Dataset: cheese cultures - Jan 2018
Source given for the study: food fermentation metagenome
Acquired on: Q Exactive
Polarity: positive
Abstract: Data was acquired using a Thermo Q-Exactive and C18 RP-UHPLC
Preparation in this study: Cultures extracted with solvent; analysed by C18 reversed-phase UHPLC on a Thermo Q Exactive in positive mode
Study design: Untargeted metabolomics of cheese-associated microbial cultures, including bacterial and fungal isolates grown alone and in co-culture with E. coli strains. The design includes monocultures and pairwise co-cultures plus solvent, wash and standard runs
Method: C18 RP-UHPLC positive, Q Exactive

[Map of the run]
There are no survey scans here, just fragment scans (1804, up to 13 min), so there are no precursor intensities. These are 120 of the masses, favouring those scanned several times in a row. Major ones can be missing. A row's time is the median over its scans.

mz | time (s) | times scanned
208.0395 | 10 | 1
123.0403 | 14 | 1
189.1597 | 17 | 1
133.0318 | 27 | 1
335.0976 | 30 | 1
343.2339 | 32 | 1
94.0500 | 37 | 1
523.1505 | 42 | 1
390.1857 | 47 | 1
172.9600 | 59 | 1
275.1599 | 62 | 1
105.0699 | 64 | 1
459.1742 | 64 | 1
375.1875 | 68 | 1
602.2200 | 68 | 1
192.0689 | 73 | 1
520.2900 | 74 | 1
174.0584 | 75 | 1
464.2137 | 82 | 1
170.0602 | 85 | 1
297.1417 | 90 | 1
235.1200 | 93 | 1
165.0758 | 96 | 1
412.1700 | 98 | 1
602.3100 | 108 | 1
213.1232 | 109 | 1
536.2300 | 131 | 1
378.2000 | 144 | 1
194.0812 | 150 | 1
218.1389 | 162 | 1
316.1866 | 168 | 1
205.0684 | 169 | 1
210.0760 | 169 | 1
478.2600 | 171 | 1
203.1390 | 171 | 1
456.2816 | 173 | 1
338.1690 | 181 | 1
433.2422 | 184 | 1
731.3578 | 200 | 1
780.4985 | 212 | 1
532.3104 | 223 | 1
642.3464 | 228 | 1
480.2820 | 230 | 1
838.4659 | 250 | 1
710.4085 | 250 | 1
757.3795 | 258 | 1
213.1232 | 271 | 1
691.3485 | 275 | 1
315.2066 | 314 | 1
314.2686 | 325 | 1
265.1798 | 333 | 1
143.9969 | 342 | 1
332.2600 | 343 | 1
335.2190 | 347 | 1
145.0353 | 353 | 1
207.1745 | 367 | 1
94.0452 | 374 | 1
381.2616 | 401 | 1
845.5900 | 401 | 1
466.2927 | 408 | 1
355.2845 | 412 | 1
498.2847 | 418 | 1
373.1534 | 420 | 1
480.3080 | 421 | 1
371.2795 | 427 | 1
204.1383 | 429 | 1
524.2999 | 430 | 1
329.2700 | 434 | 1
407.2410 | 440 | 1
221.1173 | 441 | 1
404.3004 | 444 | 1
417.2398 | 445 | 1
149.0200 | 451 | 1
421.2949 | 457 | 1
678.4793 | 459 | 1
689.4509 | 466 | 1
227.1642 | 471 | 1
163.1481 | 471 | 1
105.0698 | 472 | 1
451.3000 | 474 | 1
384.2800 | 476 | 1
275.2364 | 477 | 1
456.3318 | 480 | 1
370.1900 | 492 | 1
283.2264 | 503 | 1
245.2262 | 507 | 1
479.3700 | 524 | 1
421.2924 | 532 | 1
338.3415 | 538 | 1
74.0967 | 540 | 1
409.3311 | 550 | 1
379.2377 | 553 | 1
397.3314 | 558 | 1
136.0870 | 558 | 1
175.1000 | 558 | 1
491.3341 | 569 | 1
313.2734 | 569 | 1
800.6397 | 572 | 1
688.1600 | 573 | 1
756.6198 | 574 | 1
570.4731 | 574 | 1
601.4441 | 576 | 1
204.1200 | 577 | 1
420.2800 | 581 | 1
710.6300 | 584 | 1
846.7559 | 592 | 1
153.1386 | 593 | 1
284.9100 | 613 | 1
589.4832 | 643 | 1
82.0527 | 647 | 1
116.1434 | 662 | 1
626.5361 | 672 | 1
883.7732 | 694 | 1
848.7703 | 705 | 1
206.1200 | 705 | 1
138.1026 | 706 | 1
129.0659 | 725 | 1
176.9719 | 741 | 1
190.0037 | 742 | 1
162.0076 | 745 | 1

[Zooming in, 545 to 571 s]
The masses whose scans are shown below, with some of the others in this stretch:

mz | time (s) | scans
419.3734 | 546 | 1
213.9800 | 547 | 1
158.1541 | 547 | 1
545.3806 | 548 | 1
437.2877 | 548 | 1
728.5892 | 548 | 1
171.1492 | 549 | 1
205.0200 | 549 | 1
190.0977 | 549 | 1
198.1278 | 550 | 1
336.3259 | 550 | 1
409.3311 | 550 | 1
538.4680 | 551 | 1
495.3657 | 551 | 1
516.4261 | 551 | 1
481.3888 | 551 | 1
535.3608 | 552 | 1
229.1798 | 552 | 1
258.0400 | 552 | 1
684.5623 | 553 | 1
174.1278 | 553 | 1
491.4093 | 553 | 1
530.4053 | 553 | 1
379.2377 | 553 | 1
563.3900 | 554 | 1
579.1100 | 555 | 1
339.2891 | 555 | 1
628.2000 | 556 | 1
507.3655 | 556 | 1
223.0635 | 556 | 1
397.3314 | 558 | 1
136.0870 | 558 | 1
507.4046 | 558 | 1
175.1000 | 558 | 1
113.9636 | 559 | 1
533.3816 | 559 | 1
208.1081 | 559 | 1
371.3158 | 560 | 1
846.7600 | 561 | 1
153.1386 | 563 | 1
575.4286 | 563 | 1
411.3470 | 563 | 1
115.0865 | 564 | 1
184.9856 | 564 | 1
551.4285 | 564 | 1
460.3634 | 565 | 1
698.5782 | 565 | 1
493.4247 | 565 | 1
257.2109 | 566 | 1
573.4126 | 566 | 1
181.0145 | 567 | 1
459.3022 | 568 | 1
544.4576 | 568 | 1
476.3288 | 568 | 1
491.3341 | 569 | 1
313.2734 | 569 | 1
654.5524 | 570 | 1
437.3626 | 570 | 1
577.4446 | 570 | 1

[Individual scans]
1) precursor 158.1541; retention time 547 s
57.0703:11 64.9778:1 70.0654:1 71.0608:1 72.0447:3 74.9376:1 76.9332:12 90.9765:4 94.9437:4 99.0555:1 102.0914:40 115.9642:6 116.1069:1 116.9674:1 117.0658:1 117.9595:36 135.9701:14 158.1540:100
C9H20NO+; most likely C9H19NO as [M+H]+. No structure assigned.

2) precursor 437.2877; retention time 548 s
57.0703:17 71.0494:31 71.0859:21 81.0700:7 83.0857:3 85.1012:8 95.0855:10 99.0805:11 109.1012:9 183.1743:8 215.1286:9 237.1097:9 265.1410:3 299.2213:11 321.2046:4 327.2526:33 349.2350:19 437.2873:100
Best ion formula, uncertain: C23H42NaO6+.
Peak formulas, by exact mass: 57.0703: C4H9+; 71.0494: C4H7O+; 71.0859: C5H11+; 81.0700: C6H9+; 83.0857: C6H11+; 85.1012: C6H13+; 95.0855: C7H11+; 99.0805: C6H11O+; 109.1012: C8H13+; 183.1743: C12H23O+; 215.1286: C11H19O4+; 237.1097: C11H18NaO4+; 265.1410: C13H22NaO4+ (loss of C10H20O2); 299.2213: C17H31O4+ (loss of C6H11NaO2); 321.2046: C17H30NaO4+ (loss of C6H12O2); 327.2526: C19H35O4+ (loss of C4H7NaO2); 349.2350: C19H34NaO4+ (loss of C4H8O2); 437.2873: C23H42NaO6+ (precursor)

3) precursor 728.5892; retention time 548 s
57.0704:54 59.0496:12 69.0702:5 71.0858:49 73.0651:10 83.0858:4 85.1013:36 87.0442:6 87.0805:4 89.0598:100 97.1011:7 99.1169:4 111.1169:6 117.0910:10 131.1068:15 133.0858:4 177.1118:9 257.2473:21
[M+NH4]+ of C38H78O11; a weak lead is CCCCCCCCCCCCCCCCCCOCCOCCOCCOCCOCCOCCOCCOCCOCCOCCO or something close to it. Class: Organooxygen compounds.
Peak formulas, by exact mass: 57.0704: C4H9+; 59.0496: C3H7O+; 69.0702: C5H9+; 71.0858: C5H11+; 73.0651: C4H9O+; 83.0858: C6H11+; 85.1013: C6H13+; 87.0442: C4H7O2+; 97.1011: C7H13+; 99.1169: C7H15+; 111.1169: C8H15+; 117.0910: C6H13O2+; 131.1068: C7H15O2+; 257.2473: C16H33O2+

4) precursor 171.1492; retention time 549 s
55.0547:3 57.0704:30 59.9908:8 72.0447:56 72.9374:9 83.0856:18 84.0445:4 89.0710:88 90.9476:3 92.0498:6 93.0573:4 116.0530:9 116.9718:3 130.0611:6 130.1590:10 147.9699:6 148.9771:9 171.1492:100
[M+H]+ of C9H18N2O; best candidate, uncertain: 3-Cyclohexyl-1,1-dimethylurea, CN(C)C(=O)NC1CCCCC1.
Chance of each structure for C9H18N2O [M+H]+: 3-Cyclohexyl-1,1-dimethylurea, CN(C)C(=O)NC1CCCCC1 0.57; none of these 0.43
Peak formulas, by exact mass: 57.0704: C4H9+ (loss of C5H10N2O); 72.0447: C3H6NO+ (loss of C6H13N); 83.0856: C6H11+ (loss of C3H8N2O); 84.0445: C4H6NO+ (loss of C5H13N); 89.0710: C3H9N2O+ (loss of C6H10); 92.0498: C6H6N+; 171.1492: C9H19N2O+ (precursor)

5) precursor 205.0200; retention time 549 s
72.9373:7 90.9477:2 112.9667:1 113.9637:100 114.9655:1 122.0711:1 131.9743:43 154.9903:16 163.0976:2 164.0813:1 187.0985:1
Reads as inorganic or metal-containing ion.

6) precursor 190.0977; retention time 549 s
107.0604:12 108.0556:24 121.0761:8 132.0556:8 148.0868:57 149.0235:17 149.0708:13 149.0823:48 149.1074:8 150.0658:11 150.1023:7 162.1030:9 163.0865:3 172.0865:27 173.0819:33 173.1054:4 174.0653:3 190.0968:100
C10H12N3O+; most likely C10H11N3O as [M+H]+. No structure assigned.
Chance of each structure for C10H11N3O [M+H]+: Cc1cc(C)n2c(=O)cc(C)nc2n1 (in silico) 0.10; none of these 0.90
Peak formulas, by exact mass: 107.0604: C6H7N2+ (loss of C4H5NO); 108.0556: C5H6N3+ (loss of C5H6O); 121.0761: C7H9N2+ (loss of C3H3NO); 132.0556: C7H6N3+ (loss of C3H6O); 148.0868: C8H10N3+ (loss of C2H2O); 149.0708: C8H9N2O+ (loss of C2H3N); 150.0658: C7H8N3O+ (loss of C3H4); 162.1030: C9H12N3+ (loss of CO); 163.0865: C9H11N2O+ (loss of HCN); 172.0865: C10H10N3+ (loss of H2O); 174.0653: C9H8N3O+ (loss of CH4); 190.0968: C10H12N3O+ (precursor)

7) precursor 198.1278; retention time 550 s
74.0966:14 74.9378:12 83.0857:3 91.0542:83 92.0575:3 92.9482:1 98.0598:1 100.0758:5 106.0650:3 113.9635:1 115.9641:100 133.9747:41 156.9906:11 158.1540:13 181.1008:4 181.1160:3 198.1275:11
The ion is C14H16N+. Much of the strong signal is not assigned to this ion.

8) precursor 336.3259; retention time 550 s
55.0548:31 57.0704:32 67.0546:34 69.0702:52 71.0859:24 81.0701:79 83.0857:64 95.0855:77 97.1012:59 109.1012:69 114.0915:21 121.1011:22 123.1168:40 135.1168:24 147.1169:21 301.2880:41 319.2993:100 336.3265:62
Tentatively the lipid FA 22:2 amide (C22H41NO, [M+H]+).
Peak formulas, by exact mass: 55.0548: C4H7+; 57.0704: C4H9+; 67.0546: C5H7+; 69.0702: C5H9+; 71.0859: C5H11+; 81.0701: C6H9+; 83.0857: C6H11+; 95.0855: C7H11+; 97.1012: C7H13+; 109.1012: C8H13+; 114.0915: C6H12NO+; 121.1011: C9H13+; 123.1168: C9H15+; 135.1168: C10H15+; 147.1169: C11H15+; 301.2880: C22H37+ (loss of H2O + NH3); 319.2993: C22H39O+ (loss of NH3); 336.3265: C22H42NO+ (precursor)

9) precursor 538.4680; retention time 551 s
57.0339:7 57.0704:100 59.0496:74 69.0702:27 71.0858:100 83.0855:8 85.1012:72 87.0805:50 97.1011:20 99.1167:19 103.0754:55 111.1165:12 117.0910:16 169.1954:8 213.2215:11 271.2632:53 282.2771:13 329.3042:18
[M+NH4]+ of C29H60O7; a weak lead is CCCCCCCCCCCCCOCC(C)OCC(C)OCC(C)OCC(C)OCCOCCO or something close to it. Class: Organooxygen compounds.
Peak formulas, by exact mass: 57.0339: C3H5O+; 57.0704: C4H9+; 59.0496: C3H7O+; 69.0702: C5H9+; 71.0858: C5H11+; 83.0855: C6H11+; 85.1012: C6H13+; 87.0805: C5H11O+; 97.1011: C7H13+; 99.1167: C7H15+; 103.0754: C5H11O2+; 111.1165: C8H15+; 117.0910: C6H13O2+; 169.1954: C12H25+; 213.2215: C14H29O+; 271.2632: C17H35O2+

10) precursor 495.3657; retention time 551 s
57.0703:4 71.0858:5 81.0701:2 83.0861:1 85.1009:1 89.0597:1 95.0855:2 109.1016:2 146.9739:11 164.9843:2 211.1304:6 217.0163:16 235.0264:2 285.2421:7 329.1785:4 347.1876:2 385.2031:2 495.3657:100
By mass alone: 109.1016 C8H13+, 95.0855 C7H11+, 89.0597 C4H9O2+, 85.1009 C6H13+, 83.0861 C6H11+, 81.0701 C6H9+, 71.0858 C5H11+, 57.0703 C4H9+.

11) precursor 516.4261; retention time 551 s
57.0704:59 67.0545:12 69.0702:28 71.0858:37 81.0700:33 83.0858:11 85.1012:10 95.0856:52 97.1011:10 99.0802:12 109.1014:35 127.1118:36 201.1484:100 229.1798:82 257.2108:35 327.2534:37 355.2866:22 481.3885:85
C29H58NO6+; most likely C29H54O6 as [M+NH4]+. No structure assigned. Class: Glycerolipids.
Peak formulas, by exact mass: 57.0704: C4H9+; 67.0545: C5H7+; 69.0702: C5H9+; 71.0858: C5H11+; 81.0700: C6H9+; 83.0858: C6H11+; 85.1012: C6H13+; 95.0856: C7H11+; 97.1011: C7H13+; 99.0802: C6H11O+; 109.1014: C8H13+; 127.1118: C8H15O+; 201.1484: C11H21O3+; 229.1798: C13H25O3+; 257.2108: C15H29O3+; 327.2534: C19H35O4+ (loss of C10H23NO2); 481.3885: C29H53O5+ (loss of H2O + NH3)

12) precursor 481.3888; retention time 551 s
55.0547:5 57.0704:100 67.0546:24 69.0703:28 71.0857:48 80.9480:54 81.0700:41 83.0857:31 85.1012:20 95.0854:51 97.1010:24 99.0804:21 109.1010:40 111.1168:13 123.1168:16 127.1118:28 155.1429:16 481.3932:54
Appears at about the same time as scan 11, and together they fit one molecule, C29H54O6, as [M+NH4]+ there and [M+H-H2O]+ here. From this scan alone: By mass alone: 155.1429 C10H19O+, 127.1118 C8H15O+, 123.1168 C9H15+, 111.1168 C8H15+, 109.1010 C8H13+, 99.0804 C6H11O+, 97.1010 C7H13+, 95.0854 C7H11+, 85.1012 C6H13+, 83.0857 C6H11+, 81.0700 C6H9+, 71.0857 C5H11+, 69.0703 C5H9+, 67.0546 C5H7+, 57.0704 C4H9+, 55.0547 C4H7+.

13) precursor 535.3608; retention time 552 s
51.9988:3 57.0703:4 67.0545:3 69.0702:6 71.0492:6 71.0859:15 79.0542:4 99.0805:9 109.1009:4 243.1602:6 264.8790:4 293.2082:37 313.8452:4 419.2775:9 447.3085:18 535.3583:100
Best ion formula, uncertain: C29H52NaO7+.
Peak formulas, by exact mass: 57.0703: C4H9+; 67.0545: C5H7+; 69.0702: C5H9+; 71.0492: C4H7O+; 71.0859: C5H11+; 79.0542: C6H7+; 99.0805: C6H11O+; 109.1009: C8H13+; 293.2082: C16H30NaO3+; 419.2775: C23H40NaO5+ (loss of C6H12O2); 447.3085: C25H44NaO5+ (loss of C4H8O2); 535.3583: C29H52NaO7+ (precursor)

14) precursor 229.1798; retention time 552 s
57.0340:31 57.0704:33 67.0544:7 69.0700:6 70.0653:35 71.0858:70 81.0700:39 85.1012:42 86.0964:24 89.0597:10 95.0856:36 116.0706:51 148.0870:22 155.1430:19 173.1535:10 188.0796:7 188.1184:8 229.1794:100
By mass alone: 173.1535 C10H21O2+, 155.1430 C10H19O+, 95.0856 C7H11+, 89.0597 C4H9O2+, 85.1012 C6H13+, 81.0700 C6H9+, 71.0858 C5H11+, 69.0700 C5H9+, 67.0544 C5H7+, 57.0704 C4H9+, 57.0340 C3H5O+.

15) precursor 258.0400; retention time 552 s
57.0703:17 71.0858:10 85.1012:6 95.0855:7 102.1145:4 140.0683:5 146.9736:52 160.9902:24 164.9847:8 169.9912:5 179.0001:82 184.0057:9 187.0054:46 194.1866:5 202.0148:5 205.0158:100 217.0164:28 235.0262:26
By mass alone: 57.0703 C4H9+.

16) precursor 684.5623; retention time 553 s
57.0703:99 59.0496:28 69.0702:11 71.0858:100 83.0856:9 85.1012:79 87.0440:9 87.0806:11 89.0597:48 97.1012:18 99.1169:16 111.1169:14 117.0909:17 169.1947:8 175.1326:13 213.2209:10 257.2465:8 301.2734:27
C36H78NO10+; most likely C36H74O10 as [M+NH4]+. No structure assigned.
Chance of each structure for C36H74O10 [M+NH4]+: CCCCCCCCCCCCOCC(C)OCC(C)OCC(C)OCC(C)OCC(C)OCC(C)OCCOCCOCCO 0.23; CCCCCCCCCCCCCCCCCCOCCOCCOCCOCCOCCOCCOCCOCCOCCO 0.06; CCCCCCCCCCCCCCOCC(C)OCC(C)OCC(C)OCC(C)OCCOCCOCCOCCOCCO 0.04; none of these 0.67
Peak formulas, by exact mass: 57.0703: C4H9+; 59.0496: C3H7O+; 69.0702: C5H9+; 71.0858: C5H11+; 83.0856: C6H11+; 85.1012: C6H13+; 87.0440: C4H7O2+; 87.0806: C5H11O+; 97.1012: C7H13+; 99.1169: C7H15+; 111.1169: C8H15+; 117.0909: C6H13O2+; 169.1947: C12H25+; 175.1326: C9H19O3+; 213.2209: C14H29O+; 257.2465: C16H33O2+; 301.2734: C18H37O3+

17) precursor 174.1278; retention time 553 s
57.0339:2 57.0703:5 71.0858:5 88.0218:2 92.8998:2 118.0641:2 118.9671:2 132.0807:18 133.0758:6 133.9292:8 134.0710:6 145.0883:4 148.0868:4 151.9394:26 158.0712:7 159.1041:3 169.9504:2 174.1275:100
The ion is C12H16N+.

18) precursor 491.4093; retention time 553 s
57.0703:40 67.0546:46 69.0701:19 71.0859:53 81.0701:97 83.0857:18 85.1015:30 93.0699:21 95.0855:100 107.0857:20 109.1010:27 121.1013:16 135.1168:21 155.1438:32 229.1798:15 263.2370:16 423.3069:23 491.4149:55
Candidate ion formulas, none certain: C31H55O4+, score 0.87. Under C31H55O4+: fragments: 263.2370 C18H31O+, 229.1798 C13H25O3+, 155.1438 C10H19O+, 135.1168 C10H15+, 121.1013 C9H13+, 109.1010 C8H13+, 107.0857 C8H11+, 95.0855 C7H11+, 93.0699 C7H9+, 85.1015 C6H13+, 83.0857 C6H11+, 81.0701 C6H9+, 71.0859 C5H11+, 69.0701 C5H9+, 67.0546 C5H7+, 57.0703 C4H9+.

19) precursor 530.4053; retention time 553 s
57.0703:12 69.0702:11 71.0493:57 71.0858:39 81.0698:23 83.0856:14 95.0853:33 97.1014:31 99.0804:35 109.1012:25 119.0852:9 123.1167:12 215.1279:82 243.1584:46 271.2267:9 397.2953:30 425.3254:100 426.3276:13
Candidate ion formulas, none certain: C29H56NO7+, score 0.85. Under C29H56NO7+: fragment formulas: 425.3254 C25H45O5+, 397.2953 C23H41O5+, 271.2267 C16H31O3+, 243.1584 C13H23O4+, 215.1279 C11H19O4+, 123.1167 C9H15+, 119.0852 C9H11+, 109.1012 C8H13+, 99.0804 C6H11O+, 97.1014 C7H13+, 95.0853 C7H11+, 83.0856 C6H11+, 81.0698 C6H9+, 71.0858 C5H11+, 71.0493 C4H7O+, 69.0702 C5H9+, 57.0703 C4H9+.

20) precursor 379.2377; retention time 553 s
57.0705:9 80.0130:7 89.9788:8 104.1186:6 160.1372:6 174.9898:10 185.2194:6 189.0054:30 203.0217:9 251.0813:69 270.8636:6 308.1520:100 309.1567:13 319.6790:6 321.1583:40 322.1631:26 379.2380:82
C24H31N2O2+; most likely C24H30N2O2 as [M+H]+. No structure assigned. Class: Anthracenes. This scan alone may not settle the call.
Chance of each structure for C24H30N2O2 [M+H]+: 1,4-bis(pentylamino)anthracene-9,10-dione, CCCCCNc1ccc(NCCCCC)c2c1C(=O)c1ccccc1C2=O 0.46; 1,4-bis(3-methylbutylamino)anthracene-9,10-dione, CC(C)CCNc1ccc(NCCC(C)C)c2c1C(=O)c1ccccc1C2=O 0.09; none of these 0.45
Peak formulas, by exact mass: 57.0705: C4H9+; 80.0130: C4H2NO+; 251.0813: C15H11N2O2+ (loss of C9H20); 308.1520: C19H20N2O2+•; 379.2380: C24H31N2O2+ (precursor)

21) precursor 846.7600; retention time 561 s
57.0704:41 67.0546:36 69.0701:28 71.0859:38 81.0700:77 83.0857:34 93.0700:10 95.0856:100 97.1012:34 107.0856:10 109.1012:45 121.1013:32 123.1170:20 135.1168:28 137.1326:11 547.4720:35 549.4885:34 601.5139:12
By mass alone: 137.1326 C10H17+, 135.1168 C10H15+, 123.1170 C9H15+, 121.1013 C9H13+, 109.1012 C8H13+, 107.0856 C8H11+, 97.1012 C7H13+, 95.0856 C7H11+, 93.0700 C7H9+, 83.0857 C6H11+, 81.0700 C6H9+, 71.0859 C5H11+, 69.0701 C5H9+, 67.0546 C5H7+, 57.0704 C4H9+.

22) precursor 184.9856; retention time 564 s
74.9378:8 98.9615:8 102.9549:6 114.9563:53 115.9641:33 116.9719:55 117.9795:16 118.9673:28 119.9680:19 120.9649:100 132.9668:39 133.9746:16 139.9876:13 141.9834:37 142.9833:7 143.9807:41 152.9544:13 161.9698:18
Reads as inorganic or metal-containing ion.

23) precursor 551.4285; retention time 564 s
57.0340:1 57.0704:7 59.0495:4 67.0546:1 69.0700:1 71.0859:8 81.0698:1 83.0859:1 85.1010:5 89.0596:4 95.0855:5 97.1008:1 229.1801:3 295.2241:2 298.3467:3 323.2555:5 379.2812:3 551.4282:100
Best ion formula, uncertain: C31H60NaO6+.
Peak formulas, by exact mass: 57.0340: C3H5O+; 57.0704: C4H9+; 59.0495: C3H7O+; 67.0546: C5H7+; 69.0700: C5H9+; 71.0859: C5H11+; 81.0698: C6H9+; 83.0859: C6H11+; 85.1010: C6H13+; 95.0855: C7H11+; 97.1008: C7H13+; 229.1801: C13H25O3+; 295.2241: C16H32NaO3+; 323.2555: C18H36NaO3+; 379.2812: C21H40NaO4+ (loss of C10H20O2); 551.4282: C31H60NaO6+ (precursor)

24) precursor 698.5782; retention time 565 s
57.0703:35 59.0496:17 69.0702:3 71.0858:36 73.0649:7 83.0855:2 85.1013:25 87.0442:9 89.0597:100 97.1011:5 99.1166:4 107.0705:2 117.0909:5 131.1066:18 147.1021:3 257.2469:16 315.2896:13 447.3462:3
[M+NH4]+ of C37H76O10; a weak lead is CCCCCCCCCCCCCCOCC(C)OCC(C)OCC(C)OCC(C)OCC(C)OCCOCCOCCOCCO or something close to it. Class: Organooxygen compounds.
Peak formulas, by exact mass: 57.0703: C4H9+; 59.0496: C3H7O+; 71.0858: C5H11+; 73.0649: C4H9O+; 85.1013: C6H13+; 87.0442: C4H7O2+; 97.1011: C7H13+; 117.0909: C6H13O2+; 131.1066: C7H15O2+; 257.2469: C16H33O2+; 315.2896: C19H39O3+

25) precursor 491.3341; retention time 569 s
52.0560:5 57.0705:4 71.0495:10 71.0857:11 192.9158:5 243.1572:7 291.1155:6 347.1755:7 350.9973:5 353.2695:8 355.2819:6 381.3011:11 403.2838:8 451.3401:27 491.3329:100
Best ion formula, uncertain: C27H48NaO6+.
Peak formulas, by exact mass: 57.0705: C4H9+; 71.0495: C4H7O+; 71.0857: C5H11+; 243.1572: C11H24NaO4+; 353.2695: C21H37O4+ (loss of C6H11NaO2); 355.2819: C19H40NaO4+ (loss of C8H8O2); 381.3011: C23H41O4+ (loss of C4H7NaO2); 403.2838: C25H39O4+; 491.3329: C27H48NaO6+ (precursor)

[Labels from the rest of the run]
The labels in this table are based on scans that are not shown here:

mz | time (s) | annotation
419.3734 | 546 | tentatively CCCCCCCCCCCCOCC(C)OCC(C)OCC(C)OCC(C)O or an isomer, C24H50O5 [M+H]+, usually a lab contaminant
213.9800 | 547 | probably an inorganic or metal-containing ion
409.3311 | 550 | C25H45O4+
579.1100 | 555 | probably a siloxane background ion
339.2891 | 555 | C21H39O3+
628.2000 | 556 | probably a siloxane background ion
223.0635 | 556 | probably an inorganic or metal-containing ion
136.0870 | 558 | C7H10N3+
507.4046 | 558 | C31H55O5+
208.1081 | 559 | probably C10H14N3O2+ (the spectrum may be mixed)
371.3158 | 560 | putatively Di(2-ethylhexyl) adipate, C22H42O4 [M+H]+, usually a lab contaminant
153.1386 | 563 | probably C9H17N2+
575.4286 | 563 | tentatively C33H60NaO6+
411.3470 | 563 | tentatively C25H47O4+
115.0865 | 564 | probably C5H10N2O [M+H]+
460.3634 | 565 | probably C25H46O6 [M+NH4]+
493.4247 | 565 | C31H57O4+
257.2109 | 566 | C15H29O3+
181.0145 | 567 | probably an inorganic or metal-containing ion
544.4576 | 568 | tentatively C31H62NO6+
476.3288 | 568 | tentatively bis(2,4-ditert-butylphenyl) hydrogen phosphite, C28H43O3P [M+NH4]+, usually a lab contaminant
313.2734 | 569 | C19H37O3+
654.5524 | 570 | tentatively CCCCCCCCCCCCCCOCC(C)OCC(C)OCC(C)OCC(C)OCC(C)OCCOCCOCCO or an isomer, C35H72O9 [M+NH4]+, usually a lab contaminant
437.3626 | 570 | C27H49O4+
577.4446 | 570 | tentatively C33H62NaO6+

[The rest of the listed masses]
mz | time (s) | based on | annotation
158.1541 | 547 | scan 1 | probably C9H19NO [M+H]+
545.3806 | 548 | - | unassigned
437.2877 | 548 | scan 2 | tentatively C23H42NaO6+
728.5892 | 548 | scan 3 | tentatively CCCCCCCCCCCCCCCCCCOCCOCCOCCOCCOCCOCCOCCOCCOCCOCCO or an isomer, C38H78O11 [M+NH4]+, usually a lab contaminant
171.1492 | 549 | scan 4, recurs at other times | tentatively 3-Cyclohexyl-1,1-dimethylurea, C9H18N2O [M+H]+ (perhaps background, or a peak's tail)
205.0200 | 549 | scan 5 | probably an inorganic or metal-containing ion
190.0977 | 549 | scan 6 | probably C10H11N3O [M+H]+
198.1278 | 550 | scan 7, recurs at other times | probably C14H16N+ (the spectrum may be mixed) (perhaps background, or a peak's tail)
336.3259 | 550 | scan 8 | tentatively FA 22:2 amide, C22H41NO [M+H]+, usually a lab contaminant
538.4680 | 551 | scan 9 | tentatively CCCCCCCCCCCCCOCC(C)OCC(C)OCC(C)OCC(C)OCCOCCO or an isomer, C29H60O7 [M+NH4]+, usually a lab contaminant
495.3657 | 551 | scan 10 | unassigned
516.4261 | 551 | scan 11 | probably C29H54O6 [M+NH4]+
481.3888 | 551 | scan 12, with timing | probably [M+H-H2O]+ of the molecule that gives 516.4261 (C29H54O6)
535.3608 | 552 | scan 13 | tentatively C29H52NaO7+
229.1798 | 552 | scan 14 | unassigned
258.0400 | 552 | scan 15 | unassigned
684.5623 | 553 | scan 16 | probably C36H74O10 [M+NH4]+
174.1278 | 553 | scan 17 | probably C12H16N+
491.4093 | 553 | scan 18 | unassigned
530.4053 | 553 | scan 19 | unassigned
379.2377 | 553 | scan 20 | probably C24H30N2O2 [M+H]+
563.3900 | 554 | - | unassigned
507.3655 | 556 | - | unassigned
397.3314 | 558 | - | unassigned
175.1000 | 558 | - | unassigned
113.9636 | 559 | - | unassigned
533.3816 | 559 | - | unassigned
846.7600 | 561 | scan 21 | unassigned
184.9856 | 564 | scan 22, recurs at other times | probably an inorganic or metal-containing ion (perhaps background, or a peak's tail)
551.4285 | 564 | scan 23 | tentatively C31H60NaO6+
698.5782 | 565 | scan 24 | tentatively CCCCCCCCCCCCCCOCC(C)OCC(C)OCC(C)OCC(C)OCC(C)OCCOCCOCCOCCO or an isomer, C37H76O10 [M+NH4]+, usually a lab contaminant
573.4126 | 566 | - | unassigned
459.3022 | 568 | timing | probably [M+H]+ of the molecule that gives 476.3288 (C28H43O3P), usually a lab contaminant
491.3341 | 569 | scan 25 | tentatively C27H48NaO6+

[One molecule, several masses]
- At 551 s, 2 masses probably come from one molecule, C29H54O6: 516.4261 [M+NH4]+ and 481.3888 [M+H-H2O]+.
- At 568 s, 2 masses probably come from one molecule, tentatively bis(2,4-ditert-butylphenyl) hydrogen phosphite (C28H43O3P), usually a lab contaminant: 476.3288 [M+NH4]+ and 459.3022 [M+H]+.